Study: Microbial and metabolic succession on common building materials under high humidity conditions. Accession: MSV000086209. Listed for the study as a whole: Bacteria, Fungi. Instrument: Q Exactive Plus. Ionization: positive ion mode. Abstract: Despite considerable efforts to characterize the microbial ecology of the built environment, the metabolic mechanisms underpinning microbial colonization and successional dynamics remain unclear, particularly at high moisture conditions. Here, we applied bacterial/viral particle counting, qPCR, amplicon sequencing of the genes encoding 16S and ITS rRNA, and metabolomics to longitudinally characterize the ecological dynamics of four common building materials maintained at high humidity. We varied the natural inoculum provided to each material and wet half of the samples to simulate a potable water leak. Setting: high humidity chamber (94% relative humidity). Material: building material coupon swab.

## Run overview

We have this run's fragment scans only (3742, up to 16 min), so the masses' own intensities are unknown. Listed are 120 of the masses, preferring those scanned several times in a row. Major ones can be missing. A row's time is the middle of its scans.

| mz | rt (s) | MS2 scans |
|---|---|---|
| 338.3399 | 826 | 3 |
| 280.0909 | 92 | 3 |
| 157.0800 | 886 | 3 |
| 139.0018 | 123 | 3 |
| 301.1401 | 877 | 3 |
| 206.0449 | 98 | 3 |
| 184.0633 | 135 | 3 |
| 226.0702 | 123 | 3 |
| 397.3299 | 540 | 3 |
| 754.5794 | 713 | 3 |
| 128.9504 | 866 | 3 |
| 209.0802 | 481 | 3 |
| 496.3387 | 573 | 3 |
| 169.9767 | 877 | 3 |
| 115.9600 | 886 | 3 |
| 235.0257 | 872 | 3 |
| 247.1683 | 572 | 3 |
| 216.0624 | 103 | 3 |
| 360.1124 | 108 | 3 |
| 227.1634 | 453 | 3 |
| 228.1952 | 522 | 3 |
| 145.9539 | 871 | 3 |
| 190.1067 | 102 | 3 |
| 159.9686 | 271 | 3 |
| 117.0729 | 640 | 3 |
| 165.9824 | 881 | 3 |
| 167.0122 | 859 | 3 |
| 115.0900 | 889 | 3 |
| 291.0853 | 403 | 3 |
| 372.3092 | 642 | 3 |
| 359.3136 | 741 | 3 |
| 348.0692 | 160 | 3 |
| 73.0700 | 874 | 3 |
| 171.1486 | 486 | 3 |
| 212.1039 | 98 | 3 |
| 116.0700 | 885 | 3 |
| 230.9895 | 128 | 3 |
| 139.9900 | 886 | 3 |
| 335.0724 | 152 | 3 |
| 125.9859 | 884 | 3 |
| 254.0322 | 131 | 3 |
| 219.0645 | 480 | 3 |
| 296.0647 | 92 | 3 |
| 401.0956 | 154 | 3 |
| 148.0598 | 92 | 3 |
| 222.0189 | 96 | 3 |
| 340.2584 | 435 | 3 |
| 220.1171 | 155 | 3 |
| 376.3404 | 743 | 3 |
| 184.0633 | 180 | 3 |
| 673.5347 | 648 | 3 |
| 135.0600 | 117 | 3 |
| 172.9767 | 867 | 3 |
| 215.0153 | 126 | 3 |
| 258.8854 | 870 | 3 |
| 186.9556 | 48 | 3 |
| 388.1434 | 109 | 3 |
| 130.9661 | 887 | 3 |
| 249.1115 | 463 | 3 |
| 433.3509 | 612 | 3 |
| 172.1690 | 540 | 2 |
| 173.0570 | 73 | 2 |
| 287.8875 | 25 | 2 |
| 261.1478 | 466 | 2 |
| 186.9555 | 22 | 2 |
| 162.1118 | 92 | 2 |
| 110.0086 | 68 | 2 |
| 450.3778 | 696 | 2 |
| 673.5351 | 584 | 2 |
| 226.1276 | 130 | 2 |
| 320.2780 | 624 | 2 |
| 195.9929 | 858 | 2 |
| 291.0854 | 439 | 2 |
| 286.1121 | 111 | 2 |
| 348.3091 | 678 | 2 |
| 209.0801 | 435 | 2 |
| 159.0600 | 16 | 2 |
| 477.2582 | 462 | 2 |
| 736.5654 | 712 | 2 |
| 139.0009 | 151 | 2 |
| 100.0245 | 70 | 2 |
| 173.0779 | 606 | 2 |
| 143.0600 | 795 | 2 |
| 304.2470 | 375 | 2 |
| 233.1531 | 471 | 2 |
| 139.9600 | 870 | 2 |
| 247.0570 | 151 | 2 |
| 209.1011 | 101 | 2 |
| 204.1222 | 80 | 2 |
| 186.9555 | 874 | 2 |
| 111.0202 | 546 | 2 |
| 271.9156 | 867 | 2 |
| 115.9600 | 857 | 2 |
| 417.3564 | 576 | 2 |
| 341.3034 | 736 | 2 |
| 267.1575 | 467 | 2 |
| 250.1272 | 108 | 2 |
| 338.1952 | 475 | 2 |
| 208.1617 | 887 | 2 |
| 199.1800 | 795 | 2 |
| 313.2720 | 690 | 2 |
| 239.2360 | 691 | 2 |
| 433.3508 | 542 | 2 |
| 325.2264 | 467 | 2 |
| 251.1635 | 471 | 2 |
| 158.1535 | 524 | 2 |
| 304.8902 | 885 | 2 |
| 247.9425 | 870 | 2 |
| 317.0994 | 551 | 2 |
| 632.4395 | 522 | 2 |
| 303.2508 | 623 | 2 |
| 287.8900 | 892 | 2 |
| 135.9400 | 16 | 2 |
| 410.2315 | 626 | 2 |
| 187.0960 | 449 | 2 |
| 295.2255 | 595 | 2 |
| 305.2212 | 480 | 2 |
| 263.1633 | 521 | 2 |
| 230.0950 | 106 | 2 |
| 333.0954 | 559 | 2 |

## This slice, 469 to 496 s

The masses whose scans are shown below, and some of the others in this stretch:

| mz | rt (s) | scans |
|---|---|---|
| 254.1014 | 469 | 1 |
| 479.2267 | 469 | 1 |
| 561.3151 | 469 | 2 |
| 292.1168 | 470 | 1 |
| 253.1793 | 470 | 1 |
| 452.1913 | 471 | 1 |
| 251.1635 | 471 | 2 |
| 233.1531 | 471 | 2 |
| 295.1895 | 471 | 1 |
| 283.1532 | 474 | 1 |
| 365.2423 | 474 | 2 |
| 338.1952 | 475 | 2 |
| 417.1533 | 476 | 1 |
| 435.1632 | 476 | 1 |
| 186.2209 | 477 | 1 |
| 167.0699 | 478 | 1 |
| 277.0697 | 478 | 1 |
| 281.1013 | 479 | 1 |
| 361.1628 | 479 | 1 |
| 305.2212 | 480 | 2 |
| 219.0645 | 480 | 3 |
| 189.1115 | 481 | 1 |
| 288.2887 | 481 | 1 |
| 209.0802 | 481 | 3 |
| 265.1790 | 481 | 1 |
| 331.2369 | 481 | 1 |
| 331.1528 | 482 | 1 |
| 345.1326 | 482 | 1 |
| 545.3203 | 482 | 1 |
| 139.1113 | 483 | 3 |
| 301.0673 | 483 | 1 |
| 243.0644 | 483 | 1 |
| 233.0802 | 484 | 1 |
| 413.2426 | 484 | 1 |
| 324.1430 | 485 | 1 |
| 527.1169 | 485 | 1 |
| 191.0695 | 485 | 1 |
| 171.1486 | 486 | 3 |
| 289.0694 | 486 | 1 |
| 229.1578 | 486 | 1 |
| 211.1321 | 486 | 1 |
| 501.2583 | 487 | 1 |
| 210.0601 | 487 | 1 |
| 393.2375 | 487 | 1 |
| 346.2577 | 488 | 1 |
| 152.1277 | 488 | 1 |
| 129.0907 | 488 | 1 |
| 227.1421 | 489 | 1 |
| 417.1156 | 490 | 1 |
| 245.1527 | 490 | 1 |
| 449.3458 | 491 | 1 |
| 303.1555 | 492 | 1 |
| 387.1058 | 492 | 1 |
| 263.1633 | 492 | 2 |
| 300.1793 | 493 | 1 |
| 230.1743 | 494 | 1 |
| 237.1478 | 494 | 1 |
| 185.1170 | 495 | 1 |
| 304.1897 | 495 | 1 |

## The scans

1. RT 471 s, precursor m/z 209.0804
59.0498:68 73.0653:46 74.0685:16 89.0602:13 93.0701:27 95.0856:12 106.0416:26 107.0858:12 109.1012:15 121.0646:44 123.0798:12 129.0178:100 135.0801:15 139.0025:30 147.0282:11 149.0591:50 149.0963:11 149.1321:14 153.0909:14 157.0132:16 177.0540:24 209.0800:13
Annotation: Composition C11H13O4+; not identified further.
Peak assignments:
  209.0800 = C11H13O4+ (precursor)
  177.0540 = C10H9O3+
  153.0909 = C9H13O2+
  149.0591 = C9H9O2+
  135.0801 = C9H11O+
  129.0178 = C5H5O4+
  123.0798 = C8H11O+
  121.0646 = C8H9O+
  109.1012 = C8H13+
  107.0858 = C8H11+
  106.0416 = C7H6O+•
  95.0856 = C7H11+
  93.0701 = C7H9+
  89.0602 = C4H9O2+
  73.0653 = C4H9O+
  59.0498 = C3H7O+

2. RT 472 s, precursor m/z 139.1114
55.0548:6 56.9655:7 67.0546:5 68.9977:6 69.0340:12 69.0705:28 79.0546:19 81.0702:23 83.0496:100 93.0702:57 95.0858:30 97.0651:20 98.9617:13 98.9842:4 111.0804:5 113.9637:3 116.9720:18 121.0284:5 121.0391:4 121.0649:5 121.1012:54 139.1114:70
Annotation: Composition C9H15O+; not identified further.
Peak assignments:
  139.1114 = C9H15O+ (precursor)
  121.1012 = C9H13+
  111.0804 = C7H11O+
  97.0651 = C6H9O+
  95.0858 = C7H11+
  93.0702 = C7H9+
  83.0496 = C5H7O+
  81.0702 = C6H9+
  79.0546 = C6H7+
  69.0705 = C5H9+
  69.0340 = C4H5O+
  67.0546 = C5H7+
  55.0548 = C4H7+
Candidates for C9H14O [M+H]+, with the chance of each:
  2,4-Nonadienal, CCCCC=CC=CC=O 15%
  Isophorone, CC1=CC(=O)CC(C)(C)C1 10%
  CC(C)C1C=CC(=O)CC1 4%
  none of these 71%

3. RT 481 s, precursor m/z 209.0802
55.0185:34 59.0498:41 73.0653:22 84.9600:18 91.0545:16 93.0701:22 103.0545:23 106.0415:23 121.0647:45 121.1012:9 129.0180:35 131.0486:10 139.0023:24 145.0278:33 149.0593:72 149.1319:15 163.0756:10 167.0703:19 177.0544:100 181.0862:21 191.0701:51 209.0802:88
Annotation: Composition C11H13O4+; not identified further.
Peak assignments:
  209.0802 = C11H13O4+ (precursor)
  191.0701 = C11H11O3+
  181.0862 = C10H13O3+
  177.0544 = C10H9O3+
  167.0703 = C9H11O3+
  163.0756 = C10H11O2+
  149.0593 = C9H9O2+
  145.0278 = C9H5O2+
  131.0486 = C9H7O+
  129.0180 = C5H5O4+
  121.1012 = C9H13+
  121.0647 = C8H9O+
  106.0415 = C7H6O+•
  103.0545 = C8H7+
  93.0701 = C7H9+
  91.0545 = C7H7+
  73.0653 = C4H9O+
  59.0498 = C3H7O+
  55.0185 = C3H3O+

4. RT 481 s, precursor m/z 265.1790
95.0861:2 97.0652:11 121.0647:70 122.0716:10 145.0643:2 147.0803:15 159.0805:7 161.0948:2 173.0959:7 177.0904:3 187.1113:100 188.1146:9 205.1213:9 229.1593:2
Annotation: Composition C16H25O3+; not identified further.
Peak assignments:
  205.1213 = C13H17O2+
  187.1113 = C13H15O+
  147.0803 = C10H11O+
  121.0647 = C8H9O+
  97.0652 = C6H9O+

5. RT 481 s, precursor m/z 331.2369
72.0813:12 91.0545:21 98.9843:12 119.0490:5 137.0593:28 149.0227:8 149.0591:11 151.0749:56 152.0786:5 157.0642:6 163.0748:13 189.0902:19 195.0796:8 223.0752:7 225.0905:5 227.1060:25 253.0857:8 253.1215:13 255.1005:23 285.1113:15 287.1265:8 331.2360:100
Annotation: Tentative composition C20H31N2O2+.
Peak assignments:
  331.2360 = C20H31N2O2+ (precursor)
  189.0902 = C12H13O2+
  163.0748 = C10H11O2+
  157.0642 = C11H9O+
  151.0749 = C9H11O2+
  149.0591 = C9H9O2+
  137.0593 = C8H9O2+
  119.0490 = C8H7O+
  91.0545 = C7H7+
  72.0813 = C4H10N+

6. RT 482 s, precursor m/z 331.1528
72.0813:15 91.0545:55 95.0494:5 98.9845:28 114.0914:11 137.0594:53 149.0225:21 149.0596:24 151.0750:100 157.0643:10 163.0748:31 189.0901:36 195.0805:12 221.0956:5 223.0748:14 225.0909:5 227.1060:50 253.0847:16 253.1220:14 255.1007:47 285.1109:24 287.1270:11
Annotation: Likely formula C19H22O5 ([M+H]+, ion C19H23O5+).
Peak assignments:
  287.1270 = C17H19O4+
  285.1109 = C17H17O4+
  255.1007 = C16H15O3+
  253.1220 = C17H17O2+
  253.0847 = C16H13O3+
  227.1060 = C15H15O2+
  225.0909 = C15H13O2+
  221.0956 = C16H13O+
  195.0805 = C14H11O+
  189.0901 = C12H13O2+
  163.0748 = C10H11O2+
  157.0643 = C11H9O+
  151.0750 = C9H11O2+
  149.0596 = C9H9O2+
  149.0225 = C8H5O3+
  137.0594 = C8H9O2+
  95.0494 = C6H7O+
  91.0545 = C7H7+

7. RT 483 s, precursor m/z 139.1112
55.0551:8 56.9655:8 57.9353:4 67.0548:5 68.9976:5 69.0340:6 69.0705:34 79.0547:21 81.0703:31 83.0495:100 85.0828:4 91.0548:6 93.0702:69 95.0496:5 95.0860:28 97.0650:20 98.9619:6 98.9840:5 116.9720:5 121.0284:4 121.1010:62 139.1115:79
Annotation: Composition C9H15O+; not identified further.
Peak assignments:
  139.1115 = C9H15O+ (precursor)
  121.1010 = C9H13+
  97.0650 = C6H9O+
  95.0860 = C7H11+
  95.0496 = C6H7O+
  93.0702 = C7H9+
  91.0548 = C7H7+
  83.0495 = C5H7O+
  81.0703 = C6H9+
  79.0547 = C6H7+
  69.0705 = C5H9+
  69.0340 = C4H5O+
  67.0548 = C5H7+
  55.0551 = C4H7+
Candidates for C9H14O [M+H]+, with the chance of each:
  2,4-Nonadienal, CCCCC=CC=CC=O 15%
  Isophorone, CC1=CC(=O)CC(C)(C)C1 10%
  CC(C)C1C=CC(=O)CC1 4%
  none of these 71%

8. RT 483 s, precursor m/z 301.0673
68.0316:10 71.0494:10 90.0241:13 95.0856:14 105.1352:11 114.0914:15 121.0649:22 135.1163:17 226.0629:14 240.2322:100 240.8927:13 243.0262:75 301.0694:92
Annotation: Tentative composition C14H14NaO6+. This scan alone may not settle the call.

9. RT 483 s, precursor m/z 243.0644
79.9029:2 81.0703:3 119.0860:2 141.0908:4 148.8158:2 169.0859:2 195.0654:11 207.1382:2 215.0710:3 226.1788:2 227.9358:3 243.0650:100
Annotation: Tentative composition C14H11O4+.

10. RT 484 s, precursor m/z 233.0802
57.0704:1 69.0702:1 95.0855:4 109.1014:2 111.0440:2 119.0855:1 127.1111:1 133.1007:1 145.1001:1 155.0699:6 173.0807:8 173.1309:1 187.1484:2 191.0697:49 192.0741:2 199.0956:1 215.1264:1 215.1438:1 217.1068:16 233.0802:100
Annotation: Likely formula C13H12O4 ([M+H]+, ion C13H13O4+).
Peak assignments:
  233.0802 = C13H13O4+ (precursor)
  191.0697 = C11H11O3+

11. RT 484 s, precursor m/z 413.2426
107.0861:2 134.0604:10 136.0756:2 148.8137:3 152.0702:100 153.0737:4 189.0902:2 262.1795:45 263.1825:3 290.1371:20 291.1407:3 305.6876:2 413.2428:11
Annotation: Likely formula C24H32N2O4 ([M+H]+, ion C24H33N2O4+).
Peak assignments:
  413.2428 = C24H33N2O4+ (precursor)
  290.1371 = C16H20NO4+
  262.1795 = C16H24NO2+
  152.0702 = C8H10NO2+
  134.0604 = C8H8NO+

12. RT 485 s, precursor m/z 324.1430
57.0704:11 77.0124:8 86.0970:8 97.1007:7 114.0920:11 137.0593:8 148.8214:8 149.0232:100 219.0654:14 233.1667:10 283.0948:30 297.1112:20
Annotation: Tentative composition C16H22NO6+.
Peak assignments:
  219.0654 = C12H11O4+
  149.0232 = C8H5O3+
  137.0593 = C8H9O2+
  114.0920 = C6H12NO+
  97.1007 = C7H13+
  86.0970 = C5H12N+
  57.0704 = C4H9+

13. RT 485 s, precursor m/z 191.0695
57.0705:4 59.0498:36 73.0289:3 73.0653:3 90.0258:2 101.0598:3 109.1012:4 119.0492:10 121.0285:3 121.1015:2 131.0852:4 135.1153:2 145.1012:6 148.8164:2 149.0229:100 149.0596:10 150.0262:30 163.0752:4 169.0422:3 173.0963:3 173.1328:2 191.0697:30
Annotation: Tentative composition C11H11O3+.
Peak assignments:
  191.0697 = C11H11O3+ (precursor)
  149.0596 = C9H9O2+
  149.0229 = C8H5O3+
  119.0492 = C8H7O+
  59.0498 = C3H7O+

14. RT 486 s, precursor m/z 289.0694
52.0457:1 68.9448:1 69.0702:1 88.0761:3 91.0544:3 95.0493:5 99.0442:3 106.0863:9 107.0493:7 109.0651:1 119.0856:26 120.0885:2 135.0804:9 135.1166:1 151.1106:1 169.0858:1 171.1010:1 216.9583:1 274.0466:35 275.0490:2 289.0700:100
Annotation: Likely formula C15H12O6 ([M+H]+, ion C15H13O6+).
Peak assignments:
  289.0700 = C15H13O6+ (precursor)
  274.0466 = C14H10O6+•
  107.0493 = C7H7O+
  99.0442 = C5H7O2+
  95.0493 = C6H7O+
  91.0544 = C7H7+

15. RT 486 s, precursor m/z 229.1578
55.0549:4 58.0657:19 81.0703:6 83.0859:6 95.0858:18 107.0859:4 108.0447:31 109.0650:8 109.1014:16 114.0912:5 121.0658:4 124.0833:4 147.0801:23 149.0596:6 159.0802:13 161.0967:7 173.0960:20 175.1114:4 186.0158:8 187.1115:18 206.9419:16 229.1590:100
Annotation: Tentative composition C16H21O+.
Peak assignments:
  229.1590 = C16H21O+ (precursor)
  187.1115 = C13H15O+
  175.1114 = C12H15O+
  173.0960 = C12H13O+
  161.0967 = C11H13O+
  159.0802 = C11H11O+
  147.0801 = C10H11O+
  109.1014 = C8H13+
  109.0650 = C7H9O+
  107.0859 = C8H11+
  95.0858 = C7H11+
  83.0859 = C6H11+
  81.0703 = C6H9+
  55.0549 = C4H7+

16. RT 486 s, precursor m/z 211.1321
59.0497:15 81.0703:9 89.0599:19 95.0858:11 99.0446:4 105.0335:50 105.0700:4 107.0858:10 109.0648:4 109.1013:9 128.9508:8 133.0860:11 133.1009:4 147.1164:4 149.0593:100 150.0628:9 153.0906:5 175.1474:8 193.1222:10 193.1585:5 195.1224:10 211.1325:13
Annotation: Likely formula C12H18O3 ([M+H]+, ion C12H19O3+).
Peak assignments:
  211.1325 = C12H19O3+ (precursor)
  193.1222 = C12H17O2+
  153.0906 = C9H13O2+
  149.0593 = C9H9O2+
  133.1009 = C10H13+
  109.1013 = C8H13+
  109.0648 = C7H9O+
  107.0858 = C8H11+
  105.0335 = C7H5O+
  95.0858 = C7H11+
  81.0703 = C6H9+
  59.0497 = C3H7O+

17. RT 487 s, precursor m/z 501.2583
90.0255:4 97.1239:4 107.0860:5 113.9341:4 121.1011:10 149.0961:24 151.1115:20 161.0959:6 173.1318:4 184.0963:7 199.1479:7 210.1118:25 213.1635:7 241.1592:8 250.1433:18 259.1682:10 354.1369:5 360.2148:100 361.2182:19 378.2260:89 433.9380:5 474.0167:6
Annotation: Tentative composition C27H37N2O7+.
Peak assignments:
  378.2260 = C21H32NO5+
  360.2148 = C21H30NO4+
  259.1682 = C17H23O2+
  250.1433 = C14H20NO3+
  241.1592 = C17H21O+
  213.1635 = C16H21+
  210.1118 = C11H16NO3+
  199.1479 = C15H19+
  184.0963 = C9H14NO3+
  173.1318 = C13H17+
  161.0959 = C11H13O+
  151.1115 = C10H15O+
  149.0961 = C10H13O+
  121.1011 = C9H13+
  107.0860 = C8H11+

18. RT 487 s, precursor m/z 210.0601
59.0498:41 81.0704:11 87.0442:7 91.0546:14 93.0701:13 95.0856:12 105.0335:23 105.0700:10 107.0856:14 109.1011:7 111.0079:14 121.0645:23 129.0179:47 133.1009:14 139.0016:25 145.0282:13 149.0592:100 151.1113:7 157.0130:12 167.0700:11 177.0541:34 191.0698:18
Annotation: Likely formula C6H8O7 ([M+NH4]+, ion C6H12NO7+). Much of the strong signal is not assigned to this ion.

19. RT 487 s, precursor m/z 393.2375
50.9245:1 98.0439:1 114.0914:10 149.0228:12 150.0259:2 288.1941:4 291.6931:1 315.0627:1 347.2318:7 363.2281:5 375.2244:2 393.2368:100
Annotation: Tentative composition C21H33N2O5+.
Peak assignments:
  393.2368 = C21H33N2O5+ (precursor)
  363.2281 = C20H31N2O4+
  347.2318 = C20H31N2O3+
  288.1941 = C18H26NO2+
  149.0228 = C8H5O3+
  114.0914 = C6H12NO+

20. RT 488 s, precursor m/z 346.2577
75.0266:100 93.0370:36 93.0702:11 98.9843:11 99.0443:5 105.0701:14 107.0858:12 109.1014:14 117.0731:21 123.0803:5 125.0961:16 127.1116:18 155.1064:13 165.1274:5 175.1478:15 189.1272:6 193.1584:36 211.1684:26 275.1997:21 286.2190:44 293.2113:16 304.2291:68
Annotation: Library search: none. No formula scored well. Low-mass fragments fit 125.0961 C8H13O+, 109.1014 C8H13+, 107.0858 C8H11+, 105.0701 C8H9+, 93.0702 C7H9+.

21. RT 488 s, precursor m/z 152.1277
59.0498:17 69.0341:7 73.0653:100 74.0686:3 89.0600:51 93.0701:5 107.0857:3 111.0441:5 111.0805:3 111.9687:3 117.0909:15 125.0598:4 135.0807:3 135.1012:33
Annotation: Likely formula C6H14O3 ([M+NH4]+, ion C6H18NO3+). Likely class: Organooxygen compounds.
Peak assignments:
  135.1012 = C6H15O3+
  117.0909 = C6H13O2+
  89.0600 = C4H9O2+
  73.0653 = C4H9O+
  69.0341 = C4H5O+
  59.0498 = C3H7O+
Candidates for C6H14O3 [M+NH4]+, with the chance of each:
  2-(2-Ethoxyethoxy)ethanol, CCOCCOCCO 50%
  none of these 50%

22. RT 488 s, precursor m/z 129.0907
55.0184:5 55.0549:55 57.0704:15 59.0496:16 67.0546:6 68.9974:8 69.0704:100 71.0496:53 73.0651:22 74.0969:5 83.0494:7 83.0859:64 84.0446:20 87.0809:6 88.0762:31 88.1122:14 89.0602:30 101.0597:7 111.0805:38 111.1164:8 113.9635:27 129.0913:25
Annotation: Likely formula C7H12O2 ([M+H]+, ion C7H13O2+).
Peak assignments:
  129.0913 = C7H13O2+ (precursor)
  111.0805 = C7H11O+
  101.0597 = C5H9O2+
  87.0809 = C5H11O+
  83.0859 = C6H11+
  83.0494 = C5H7O+
  73.0651 = C4H9O+
  71.0496 = C4H7O+
  69.0704 = C5H9+
  67.0546 = C5H7+
  59.0496 = C3H7O+
  57.0704 = C4H9+
  55.0549 = C4H7+
  55.0184 = C3H3O+

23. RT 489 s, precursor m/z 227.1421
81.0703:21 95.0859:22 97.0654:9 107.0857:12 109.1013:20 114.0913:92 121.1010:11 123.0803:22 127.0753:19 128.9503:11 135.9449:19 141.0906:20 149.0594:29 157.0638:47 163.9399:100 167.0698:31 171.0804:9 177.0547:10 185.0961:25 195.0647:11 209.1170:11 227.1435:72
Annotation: Composition C16H19O+; not identified further. This ion alone may not settle the call. Much of the strong signal is not assigned to this ion.

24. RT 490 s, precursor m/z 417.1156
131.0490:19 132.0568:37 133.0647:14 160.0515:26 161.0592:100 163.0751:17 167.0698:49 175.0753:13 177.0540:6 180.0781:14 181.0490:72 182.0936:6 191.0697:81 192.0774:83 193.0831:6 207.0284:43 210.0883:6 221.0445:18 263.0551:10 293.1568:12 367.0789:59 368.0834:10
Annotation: Tentatively Cleomiscosin C, COc1cc(C2Oc3c(OC)cc4ccc(=O)oc4c3OC2CO)cc(OC)c1O or a related isomer (C21H20O9, [M+H]+).
Peak assignments:
  367.0789 = C20H15O7+
  263.0551 = C13H11O6+
  221.0445 = C11H9O5+
  207.0284 = C10H7O5+
  192.0774 = C11H12O3+•
  191.0697 = C11H11O3+
  181.0490 = C9H9O4+
  180.0781 = C10H12O3+•
  177.0540 = C10H9O3+
  175.0753 = C11H11O2+
  167.0698 = C9H11O3+
  163.0751 = C10H11O2+
  161.0592 = C10H9O2+
  160.0515 = C10H8O2+•
  133.0647 = C9H9O+
  132.0568 = C9H8O+•
  131.0490 = C9H7O+
Candidates for C21H20O9 [M+H]+, with the chance of each:
  Cleomiscosin C, COc1cc(C2Oc3c(OC)cc4ccc(=O)oc4c3OC2CO)cc(OC)c1O 23%
  Clemiscosin D, COc1cc(C2Oc3c(c(OC)cc4ccc(=O)oc34)OC2CO)cc(OC)c1O 10%
  Aleuritin, COc1cc(C2Oc3c(OC)cc4oc(=O)ccc4c3OC2CO)cc(OC)c1O 4%
  none of these 63%

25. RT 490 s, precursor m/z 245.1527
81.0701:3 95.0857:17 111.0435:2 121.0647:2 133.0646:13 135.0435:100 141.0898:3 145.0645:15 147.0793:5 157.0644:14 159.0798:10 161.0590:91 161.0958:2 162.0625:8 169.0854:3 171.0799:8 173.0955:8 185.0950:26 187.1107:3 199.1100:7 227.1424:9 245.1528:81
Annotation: Composition C16H21O2+; not identified further.
Peak assignments:
  245.1528 = C16H21O2+ (precursor)
  227.1424 = C16H19O+
  185.0950 = C13H13O+
  173.0955 = C12H13O+
  171.0799 = C12H11O+
  161.0590 = C10H9O2+
  159.0798 = C11H11O+
  157.0644 = C11H9O+
  145.0645 = C10H9O+
  135.0435 = C8H7O2+
  133.0646 = C9H9O+
  95.0857 = C7H11+

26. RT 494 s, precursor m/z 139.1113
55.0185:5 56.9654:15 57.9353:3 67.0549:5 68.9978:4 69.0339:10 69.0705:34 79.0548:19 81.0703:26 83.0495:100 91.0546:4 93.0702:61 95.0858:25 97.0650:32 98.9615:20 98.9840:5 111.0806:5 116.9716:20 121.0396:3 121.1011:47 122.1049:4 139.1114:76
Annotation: Composition C9H15O+; not identified further.
Peak assignments:
  139.1114 = C9H15O+ (precursor)
  121.1011 = C9H13+
  111.0806 = C7H11O+
  97.0650 = C6H9O+
  95.0858 = C7H11+
  93.0702 = C7H9+
  83.0495 = C5H7O+
  81.0703 = C6H9+
  79.0548 = C6H7+
  69.0705 = C5H9+
  69.0339 = C4H5O+
  67.0549 = C5H7+
  55.0185 = C3H3O+

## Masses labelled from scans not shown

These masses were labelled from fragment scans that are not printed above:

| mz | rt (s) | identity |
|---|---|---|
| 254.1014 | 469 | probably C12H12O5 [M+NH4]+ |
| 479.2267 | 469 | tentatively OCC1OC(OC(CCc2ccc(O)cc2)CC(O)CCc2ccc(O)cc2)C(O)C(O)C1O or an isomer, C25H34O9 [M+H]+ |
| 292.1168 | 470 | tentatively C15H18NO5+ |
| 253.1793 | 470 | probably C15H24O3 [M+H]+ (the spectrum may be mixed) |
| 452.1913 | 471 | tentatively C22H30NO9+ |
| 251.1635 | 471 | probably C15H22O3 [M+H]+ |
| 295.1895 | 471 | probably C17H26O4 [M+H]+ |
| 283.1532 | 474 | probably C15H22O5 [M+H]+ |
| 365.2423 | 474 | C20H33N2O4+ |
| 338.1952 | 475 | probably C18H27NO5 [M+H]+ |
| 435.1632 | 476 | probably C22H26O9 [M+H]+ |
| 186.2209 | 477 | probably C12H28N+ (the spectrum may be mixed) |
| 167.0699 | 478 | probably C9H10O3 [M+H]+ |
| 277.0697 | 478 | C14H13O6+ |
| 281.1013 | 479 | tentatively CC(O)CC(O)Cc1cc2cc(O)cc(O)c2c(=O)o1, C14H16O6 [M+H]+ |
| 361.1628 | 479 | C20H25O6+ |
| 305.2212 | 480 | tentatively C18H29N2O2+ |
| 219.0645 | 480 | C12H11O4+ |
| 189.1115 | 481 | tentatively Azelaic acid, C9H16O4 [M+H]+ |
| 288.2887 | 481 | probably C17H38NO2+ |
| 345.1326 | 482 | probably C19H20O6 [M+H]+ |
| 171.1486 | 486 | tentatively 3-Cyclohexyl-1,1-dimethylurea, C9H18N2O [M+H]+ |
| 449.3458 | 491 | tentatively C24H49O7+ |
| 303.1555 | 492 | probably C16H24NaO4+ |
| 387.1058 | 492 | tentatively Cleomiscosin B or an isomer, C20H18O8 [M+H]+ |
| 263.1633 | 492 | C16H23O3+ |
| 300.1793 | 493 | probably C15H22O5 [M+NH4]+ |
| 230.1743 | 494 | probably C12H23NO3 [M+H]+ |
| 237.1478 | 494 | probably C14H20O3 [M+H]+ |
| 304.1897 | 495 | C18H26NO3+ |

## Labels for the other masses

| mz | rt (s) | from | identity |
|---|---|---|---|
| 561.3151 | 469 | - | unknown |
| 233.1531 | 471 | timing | probably [M+H-H2O]+ of the molecule that gives 251.1635 (C15H22O3) |
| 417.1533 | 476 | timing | probably [M+H-H2O]+ of the molecule that gives 435.1632 (C22H26O9) |
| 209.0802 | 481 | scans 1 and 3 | C11H13O4+ |
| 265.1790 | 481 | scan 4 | C16H25O3+ |
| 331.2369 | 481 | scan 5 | tentatively C20H31N2O2+ |
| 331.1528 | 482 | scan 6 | probably C19H22O5 [M+H]+ |
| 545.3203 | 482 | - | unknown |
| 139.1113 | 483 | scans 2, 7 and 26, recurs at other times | C9H15O+ (perhaps background, or a peak's tail) |
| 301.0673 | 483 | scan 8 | tentatively C14H14NaO6+ |
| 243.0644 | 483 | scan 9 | tentatively C14H11O4+ |
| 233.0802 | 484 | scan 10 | probably C13H12O4 [M+H]+ |
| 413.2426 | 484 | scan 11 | probably C24H32N2O4 [M+H]+ |
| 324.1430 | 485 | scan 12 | tentatively C16H22NO6+ |
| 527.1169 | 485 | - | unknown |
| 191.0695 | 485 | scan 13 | tentatively C11H11O3+ |
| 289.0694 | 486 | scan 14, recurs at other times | probably C15H12O6 [M+H]+ (perhaps background, or a peak's tail) |
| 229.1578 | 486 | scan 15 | tentatively C16H21O+ |
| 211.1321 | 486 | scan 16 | probably C12H18O3 [M+H]+ |
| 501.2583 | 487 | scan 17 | tentatively C27H37N2O7+ |
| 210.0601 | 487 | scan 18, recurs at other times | probably C6H8O7 [M+NH4]+ (the spectrum may be mixed) (perhaps background, or a peak's tail) |
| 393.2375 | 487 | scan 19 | tentatively C21H33N2O5+ |
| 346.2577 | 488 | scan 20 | unknown |
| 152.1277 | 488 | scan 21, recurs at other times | probably C6H14O3 [M+NH4]+ (perhaps background, or a peak's tail) |
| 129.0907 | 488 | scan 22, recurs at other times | probably C7H12O2 [M+H]+ (perhaps background, or a peak's tail) |
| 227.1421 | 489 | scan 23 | probably C16H19O+ (the spectrum may be mixed) |
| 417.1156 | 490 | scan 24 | tentatively Cleomiscosin C or an isomer, C21H20O9 [M+H]+ |
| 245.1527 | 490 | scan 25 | C16H21O2+ |
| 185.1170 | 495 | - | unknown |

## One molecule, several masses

- At 471 s, 2 masses probably come from one molecule, C15H22O3: 251.1635 [M+H]+ and 233.1531 [M+H-H2O]+.
- At 476 s, 2 masses probably come from one molecule, C22H26O9: 435.1632 [M+H]+ and 417.1533 [M+H-H2O]+.